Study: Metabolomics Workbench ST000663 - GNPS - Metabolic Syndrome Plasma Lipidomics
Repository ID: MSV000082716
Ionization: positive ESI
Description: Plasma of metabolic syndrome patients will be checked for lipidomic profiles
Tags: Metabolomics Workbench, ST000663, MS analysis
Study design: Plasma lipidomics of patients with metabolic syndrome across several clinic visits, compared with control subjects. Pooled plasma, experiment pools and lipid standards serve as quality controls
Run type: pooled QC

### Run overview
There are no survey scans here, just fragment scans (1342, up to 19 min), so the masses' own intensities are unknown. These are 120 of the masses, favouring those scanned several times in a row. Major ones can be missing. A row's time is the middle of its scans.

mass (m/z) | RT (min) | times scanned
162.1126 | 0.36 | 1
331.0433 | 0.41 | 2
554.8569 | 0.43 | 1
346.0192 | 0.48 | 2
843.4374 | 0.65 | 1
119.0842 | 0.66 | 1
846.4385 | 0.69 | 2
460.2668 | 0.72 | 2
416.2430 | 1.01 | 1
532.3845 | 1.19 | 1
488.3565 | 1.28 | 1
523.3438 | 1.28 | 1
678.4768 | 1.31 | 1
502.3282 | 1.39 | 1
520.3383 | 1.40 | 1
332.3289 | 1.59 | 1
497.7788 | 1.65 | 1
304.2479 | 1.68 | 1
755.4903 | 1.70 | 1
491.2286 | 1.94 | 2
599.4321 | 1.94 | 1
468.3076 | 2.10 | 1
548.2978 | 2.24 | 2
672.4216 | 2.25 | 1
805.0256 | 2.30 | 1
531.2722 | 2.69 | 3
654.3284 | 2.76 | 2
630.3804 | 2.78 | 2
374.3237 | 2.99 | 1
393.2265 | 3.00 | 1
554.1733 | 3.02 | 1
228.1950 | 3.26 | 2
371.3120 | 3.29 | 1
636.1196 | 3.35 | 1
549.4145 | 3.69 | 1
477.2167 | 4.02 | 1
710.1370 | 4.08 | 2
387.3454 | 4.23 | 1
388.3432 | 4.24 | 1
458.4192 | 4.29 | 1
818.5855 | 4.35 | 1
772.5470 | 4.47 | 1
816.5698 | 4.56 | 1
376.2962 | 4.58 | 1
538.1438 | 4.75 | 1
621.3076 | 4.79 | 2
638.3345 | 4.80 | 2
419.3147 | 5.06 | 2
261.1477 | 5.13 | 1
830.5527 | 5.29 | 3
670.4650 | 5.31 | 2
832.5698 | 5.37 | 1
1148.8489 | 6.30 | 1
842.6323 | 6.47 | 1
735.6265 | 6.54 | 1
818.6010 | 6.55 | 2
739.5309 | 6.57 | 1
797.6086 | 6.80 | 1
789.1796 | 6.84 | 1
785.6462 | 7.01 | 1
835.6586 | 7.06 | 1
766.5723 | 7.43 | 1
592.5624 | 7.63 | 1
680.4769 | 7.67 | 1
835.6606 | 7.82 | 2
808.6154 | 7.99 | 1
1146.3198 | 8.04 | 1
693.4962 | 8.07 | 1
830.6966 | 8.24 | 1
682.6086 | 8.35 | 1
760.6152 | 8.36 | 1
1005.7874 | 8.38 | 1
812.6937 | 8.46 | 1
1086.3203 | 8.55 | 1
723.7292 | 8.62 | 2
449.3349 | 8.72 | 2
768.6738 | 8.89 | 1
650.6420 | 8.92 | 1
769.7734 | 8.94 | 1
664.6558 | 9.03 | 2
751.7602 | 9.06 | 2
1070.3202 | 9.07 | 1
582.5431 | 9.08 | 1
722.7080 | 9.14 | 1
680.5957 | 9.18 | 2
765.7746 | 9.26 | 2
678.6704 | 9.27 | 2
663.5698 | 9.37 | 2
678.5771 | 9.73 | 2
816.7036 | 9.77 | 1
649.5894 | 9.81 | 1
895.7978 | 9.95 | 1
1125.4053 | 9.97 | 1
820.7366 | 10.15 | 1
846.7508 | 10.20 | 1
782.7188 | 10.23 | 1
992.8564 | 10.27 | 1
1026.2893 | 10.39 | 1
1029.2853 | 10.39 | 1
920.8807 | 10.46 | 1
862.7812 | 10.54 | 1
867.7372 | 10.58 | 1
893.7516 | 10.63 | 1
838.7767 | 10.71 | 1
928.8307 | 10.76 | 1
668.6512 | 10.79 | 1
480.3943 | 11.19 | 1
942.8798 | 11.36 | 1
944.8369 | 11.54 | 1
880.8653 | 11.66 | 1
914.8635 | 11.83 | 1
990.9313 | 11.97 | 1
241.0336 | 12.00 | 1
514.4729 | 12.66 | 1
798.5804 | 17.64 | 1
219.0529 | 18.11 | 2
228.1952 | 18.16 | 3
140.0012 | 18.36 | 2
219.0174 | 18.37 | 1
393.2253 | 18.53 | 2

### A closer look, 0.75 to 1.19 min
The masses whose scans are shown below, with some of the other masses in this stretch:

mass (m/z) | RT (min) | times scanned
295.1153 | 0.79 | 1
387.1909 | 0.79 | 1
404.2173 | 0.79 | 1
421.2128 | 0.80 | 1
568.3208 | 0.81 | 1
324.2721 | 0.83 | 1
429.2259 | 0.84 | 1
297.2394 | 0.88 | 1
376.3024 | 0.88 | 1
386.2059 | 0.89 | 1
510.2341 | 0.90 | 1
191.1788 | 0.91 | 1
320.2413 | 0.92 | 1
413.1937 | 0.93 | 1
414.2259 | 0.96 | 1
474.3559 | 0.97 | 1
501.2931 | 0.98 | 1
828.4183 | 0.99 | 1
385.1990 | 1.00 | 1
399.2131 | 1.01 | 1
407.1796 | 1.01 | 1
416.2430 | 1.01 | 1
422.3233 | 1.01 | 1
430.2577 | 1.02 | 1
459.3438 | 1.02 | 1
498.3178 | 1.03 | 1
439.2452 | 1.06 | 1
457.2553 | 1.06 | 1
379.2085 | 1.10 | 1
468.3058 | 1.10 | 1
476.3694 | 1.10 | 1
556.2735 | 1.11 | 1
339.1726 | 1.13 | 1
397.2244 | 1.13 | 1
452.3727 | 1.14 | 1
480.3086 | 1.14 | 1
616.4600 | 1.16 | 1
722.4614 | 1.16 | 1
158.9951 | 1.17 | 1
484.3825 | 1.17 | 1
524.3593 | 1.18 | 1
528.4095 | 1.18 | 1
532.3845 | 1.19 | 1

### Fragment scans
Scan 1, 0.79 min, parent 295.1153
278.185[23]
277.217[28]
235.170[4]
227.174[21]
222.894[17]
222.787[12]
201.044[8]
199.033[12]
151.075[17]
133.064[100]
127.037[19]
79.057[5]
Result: Ion formula probably C15H19O6+. A better scan would help confirm this.

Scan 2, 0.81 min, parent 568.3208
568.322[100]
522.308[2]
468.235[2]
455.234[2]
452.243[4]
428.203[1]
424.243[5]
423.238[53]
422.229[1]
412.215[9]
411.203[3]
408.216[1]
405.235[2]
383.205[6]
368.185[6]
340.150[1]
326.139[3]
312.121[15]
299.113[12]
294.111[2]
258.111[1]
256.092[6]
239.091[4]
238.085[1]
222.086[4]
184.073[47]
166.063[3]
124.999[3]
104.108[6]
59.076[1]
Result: Tentatively the lipid PC 18:1;O2 (C26H50NO10P, [M+H]+). (p = 0.55).
Fragment ions: 104.108 C5H14NO+; 166.063 C5H13NO3P+; 184.073 C5H15NO4P+; 239.091 C12H15O5+; 299.113 C14H19O7+; 312.121 C11H23NO7P+; 368.185 C15H31NO7P+; 423.238 C23H35O7+; 452.243 C20H39NO8P+ (C6H12O2 lost); 568.322 precursor

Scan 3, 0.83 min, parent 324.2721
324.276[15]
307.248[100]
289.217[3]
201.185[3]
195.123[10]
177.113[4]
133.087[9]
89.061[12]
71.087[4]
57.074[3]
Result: Precursor loses NH3 to 307.248. Ranked ion formulas (unconfirmed): C20H38NS+, score 0.09.

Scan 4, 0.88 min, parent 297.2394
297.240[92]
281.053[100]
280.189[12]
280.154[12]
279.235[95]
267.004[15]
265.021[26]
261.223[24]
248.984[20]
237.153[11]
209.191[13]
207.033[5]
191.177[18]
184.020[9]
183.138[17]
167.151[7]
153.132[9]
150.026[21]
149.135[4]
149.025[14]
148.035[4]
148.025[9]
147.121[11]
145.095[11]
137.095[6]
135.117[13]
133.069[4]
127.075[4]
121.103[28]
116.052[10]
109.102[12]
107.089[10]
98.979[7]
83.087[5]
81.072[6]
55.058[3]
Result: Not annotated.

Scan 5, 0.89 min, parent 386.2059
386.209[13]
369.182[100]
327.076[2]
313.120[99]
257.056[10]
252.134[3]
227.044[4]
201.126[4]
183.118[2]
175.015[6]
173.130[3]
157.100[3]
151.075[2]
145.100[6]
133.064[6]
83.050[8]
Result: Ion formula probably C19H33NO5P+. (p = 0.57).
Fragment ions: 83.050 C5H7O+; 133.064 C9H9O+; 175.015 C6H8O4P+; 257.056 C11H14O5P+ (C8H19N lost); 313.120 C15H22O5P+ (C4H11N lost); 369.182 C19H30O5P+ (NH3 lost); 386.209 precursor

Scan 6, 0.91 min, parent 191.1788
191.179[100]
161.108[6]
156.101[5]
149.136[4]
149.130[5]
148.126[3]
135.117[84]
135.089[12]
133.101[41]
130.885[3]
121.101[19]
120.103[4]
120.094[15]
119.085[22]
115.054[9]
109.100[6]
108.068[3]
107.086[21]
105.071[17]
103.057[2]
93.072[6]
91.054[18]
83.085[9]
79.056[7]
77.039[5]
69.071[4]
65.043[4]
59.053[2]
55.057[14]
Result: Composition C14H23+; not identified further. (p = 0.99).
Fragment ions: 77.039 C6H5+ (C8H18 lost); 83.085 C6H11+ (C8H12 lost); 91.054 C7H7+ (C7H16 lost); 105.071 C8H9+ (C6H14 lost); 107.086 C8H11+ (C6H12 lost); 119.085 C9H11+ (C5H12 lost); 120.094 C9H12+•; 121.101 C9H13+ (C5H10 lost); 133.101 C10H13+ (C4H10 lost); 135.117 C10H15+ (C4H8 lost); 191.179 precursor

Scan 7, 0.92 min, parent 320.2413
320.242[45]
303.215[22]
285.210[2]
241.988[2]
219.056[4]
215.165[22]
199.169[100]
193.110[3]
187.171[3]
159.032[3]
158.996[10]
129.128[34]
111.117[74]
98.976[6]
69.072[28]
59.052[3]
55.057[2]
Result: Precursor loses NH3 to 303.215. Ranked ion formulas (unconfirmed): C16H34NO5+, score 0.88. If right, neutral C16H30O5, [M+NH4]+. If C16H34NO5+: fragment formulas: 303.215 C16H31O5+, 215.165 C12H23O3+, 199.169 C12H23O2+, 129.128 C8H17O+, 111.117 C8H15+.

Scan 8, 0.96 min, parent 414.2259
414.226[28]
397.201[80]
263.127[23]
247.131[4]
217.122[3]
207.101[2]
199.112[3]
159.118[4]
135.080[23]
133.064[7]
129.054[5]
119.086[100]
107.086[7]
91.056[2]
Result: Composition C24H32NO5+; not identified further. (p = 0.99).
Fragment ions: 107.086 C8H11+; 119.086 C9H11+; 129.054 C6H9O3+; 133.064 C9H9O+; 135.080 C9H11O+; 263.127 C15H19O4+ (C9H13NO lost); 397.201 C24H29O5+ (NH3 lost); 414.226 precursor

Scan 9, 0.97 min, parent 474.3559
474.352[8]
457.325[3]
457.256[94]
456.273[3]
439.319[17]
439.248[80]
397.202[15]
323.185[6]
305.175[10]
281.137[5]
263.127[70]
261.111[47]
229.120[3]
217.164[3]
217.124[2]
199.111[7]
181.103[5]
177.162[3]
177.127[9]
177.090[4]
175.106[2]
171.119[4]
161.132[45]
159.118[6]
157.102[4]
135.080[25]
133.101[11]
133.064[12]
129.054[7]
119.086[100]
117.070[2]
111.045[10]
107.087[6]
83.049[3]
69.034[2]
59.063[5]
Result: By mass alone: 159.118 C12H15+, 133.101 C10H13+, 119.086 C9H11+, 111.045 C6H7O2+.

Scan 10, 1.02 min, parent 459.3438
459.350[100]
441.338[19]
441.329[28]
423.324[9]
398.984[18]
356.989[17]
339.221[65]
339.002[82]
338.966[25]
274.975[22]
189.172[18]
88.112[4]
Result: Ion formula probably C29H47O4+. A better scan would help confirm this.

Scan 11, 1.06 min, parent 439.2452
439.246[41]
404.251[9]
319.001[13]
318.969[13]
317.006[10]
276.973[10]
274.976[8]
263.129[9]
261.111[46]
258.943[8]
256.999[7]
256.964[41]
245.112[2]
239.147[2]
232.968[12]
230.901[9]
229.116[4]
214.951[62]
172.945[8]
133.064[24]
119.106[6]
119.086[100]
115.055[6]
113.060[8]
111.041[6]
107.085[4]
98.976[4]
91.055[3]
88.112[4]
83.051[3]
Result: By mass alone: 119.106 C6H15O2+, 119.086 C9H11+, 115.055 C9H7+.

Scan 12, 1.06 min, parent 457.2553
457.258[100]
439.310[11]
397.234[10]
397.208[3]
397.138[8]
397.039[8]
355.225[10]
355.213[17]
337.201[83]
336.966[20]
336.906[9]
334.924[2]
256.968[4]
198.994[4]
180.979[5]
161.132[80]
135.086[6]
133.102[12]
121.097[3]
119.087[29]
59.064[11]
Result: By mass alone: 133.102 C10H13+, 119.087 C9H11+. Ranked ion formulas (unconfirmed): C20H42O9P+, score 0.36.

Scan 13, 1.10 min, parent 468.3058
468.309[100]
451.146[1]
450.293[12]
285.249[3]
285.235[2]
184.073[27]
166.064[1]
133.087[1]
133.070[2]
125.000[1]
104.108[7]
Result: Lipid: LPC 14:0 (C22H46NO7P, [M+H]+). The spectrum gives chain length, not branching or attachment site.
Fragment ions: 184.073 C5H15NO4P+; 468.309 precursor

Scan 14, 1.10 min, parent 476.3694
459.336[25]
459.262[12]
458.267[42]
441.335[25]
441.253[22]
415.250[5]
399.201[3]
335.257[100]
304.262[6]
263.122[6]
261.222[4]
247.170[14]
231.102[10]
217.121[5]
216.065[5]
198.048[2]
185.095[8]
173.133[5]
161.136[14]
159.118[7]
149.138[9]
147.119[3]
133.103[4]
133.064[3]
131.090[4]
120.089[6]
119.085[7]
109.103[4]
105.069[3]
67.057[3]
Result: Precursor loses H2O + NH3 to 441.335. By mass alone: 173.133 C13H17+, 159.118 C12H15+.

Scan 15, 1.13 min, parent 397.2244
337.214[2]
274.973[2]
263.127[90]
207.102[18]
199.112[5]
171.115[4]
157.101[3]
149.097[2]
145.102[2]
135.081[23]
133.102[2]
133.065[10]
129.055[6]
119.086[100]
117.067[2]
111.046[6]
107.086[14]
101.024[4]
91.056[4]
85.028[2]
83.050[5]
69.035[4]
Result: By mass alone: 135.081 C9H11O+, 129.055 C6H9O3+, 119.086 C9H11+, 107.086 C8H11+.

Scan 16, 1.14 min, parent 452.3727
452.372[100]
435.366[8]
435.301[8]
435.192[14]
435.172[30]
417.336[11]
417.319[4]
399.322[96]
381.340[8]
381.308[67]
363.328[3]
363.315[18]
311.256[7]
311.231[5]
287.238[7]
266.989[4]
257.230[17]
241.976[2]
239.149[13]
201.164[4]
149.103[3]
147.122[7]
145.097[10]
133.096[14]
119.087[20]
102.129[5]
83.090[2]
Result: Composition C27H50NO4+; not identified further. Much of the strong signal is not assigned to this ion.

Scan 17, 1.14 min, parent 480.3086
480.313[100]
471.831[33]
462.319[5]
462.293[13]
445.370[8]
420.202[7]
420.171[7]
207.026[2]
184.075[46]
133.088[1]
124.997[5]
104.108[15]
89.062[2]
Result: Lipid: LPC 15:1 (C23H46NO7P, [M+H]+).
Fragment ions: 104.108 C5H14NO+; 184.075 C12H10NO+; 480.313 precursor

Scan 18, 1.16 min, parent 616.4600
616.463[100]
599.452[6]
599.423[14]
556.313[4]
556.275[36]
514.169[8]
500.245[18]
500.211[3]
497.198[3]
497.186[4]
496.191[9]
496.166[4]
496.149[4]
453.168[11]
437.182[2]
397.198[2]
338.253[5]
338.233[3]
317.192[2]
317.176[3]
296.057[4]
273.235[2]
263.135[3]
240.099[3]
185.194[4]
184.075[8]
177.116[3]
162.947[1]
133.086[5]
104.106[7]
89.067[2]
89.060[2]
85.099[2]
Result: By mass alone: 104.106 C5H14NO+, 89.060 C4H9O2+. Often a marker: 104.106 (choline); isomers are possible.

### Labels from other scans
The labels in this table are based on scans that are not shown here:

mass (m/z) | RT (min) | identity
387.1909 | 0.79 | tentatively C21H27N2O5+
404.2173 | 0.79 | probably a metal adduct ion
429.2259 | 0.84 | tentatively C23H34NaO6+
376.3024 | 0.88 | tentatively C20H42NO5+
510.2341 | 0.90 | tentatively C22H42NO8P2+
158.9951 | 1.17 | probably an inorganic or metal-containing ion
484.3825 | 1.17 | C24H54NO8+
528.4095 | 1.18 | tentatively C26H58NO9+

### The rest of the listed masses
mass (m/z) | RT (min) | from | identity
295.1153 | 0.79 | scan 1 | tentatively C15H19O6+
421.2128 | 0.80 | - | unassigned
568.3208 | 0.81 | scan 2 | tentatively PC 18:1;O2, C26H50NO10P [M+H]+
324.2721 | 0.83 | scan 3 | unassigned
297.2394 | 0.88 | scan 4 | unassigned
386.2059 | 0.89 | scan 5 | tentatively C19H33NO5P+
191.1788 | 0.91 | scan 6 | C14H23+
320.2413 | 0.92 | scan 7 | unassigned
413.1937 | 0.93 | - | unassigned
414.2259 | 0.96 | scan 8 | C24H32NO5+
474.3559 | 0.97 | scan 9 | unassigned
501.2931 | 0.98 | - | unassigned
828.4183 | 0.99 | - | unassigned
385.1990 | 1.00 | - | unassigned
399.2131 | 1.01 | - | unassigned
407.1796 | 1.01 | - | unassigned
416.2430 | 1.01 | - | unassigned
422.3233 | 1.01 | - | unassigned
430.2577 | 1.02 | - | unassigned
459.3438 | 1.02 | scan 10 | tentatively C29H47O4+
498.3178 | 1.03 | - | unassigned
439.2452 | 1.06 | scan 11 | unassigned
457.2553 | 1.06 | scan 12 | unassigned
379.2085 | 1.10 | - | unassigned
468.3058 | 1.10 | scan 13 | LPC 14:0, C22H46NO7P [M+H]+
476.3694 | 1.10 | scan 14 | unassigned
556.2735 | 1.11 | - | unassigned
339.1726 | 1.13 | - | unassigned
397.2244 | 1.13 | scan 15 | unassigned
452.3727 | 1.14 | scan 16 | probably C27H50NO4+ (the spectrum may be mixed)
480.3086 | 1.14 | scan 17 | LPC 15:1, C23H46NO7P [M+H]+
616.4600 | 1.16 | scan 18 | unassigned
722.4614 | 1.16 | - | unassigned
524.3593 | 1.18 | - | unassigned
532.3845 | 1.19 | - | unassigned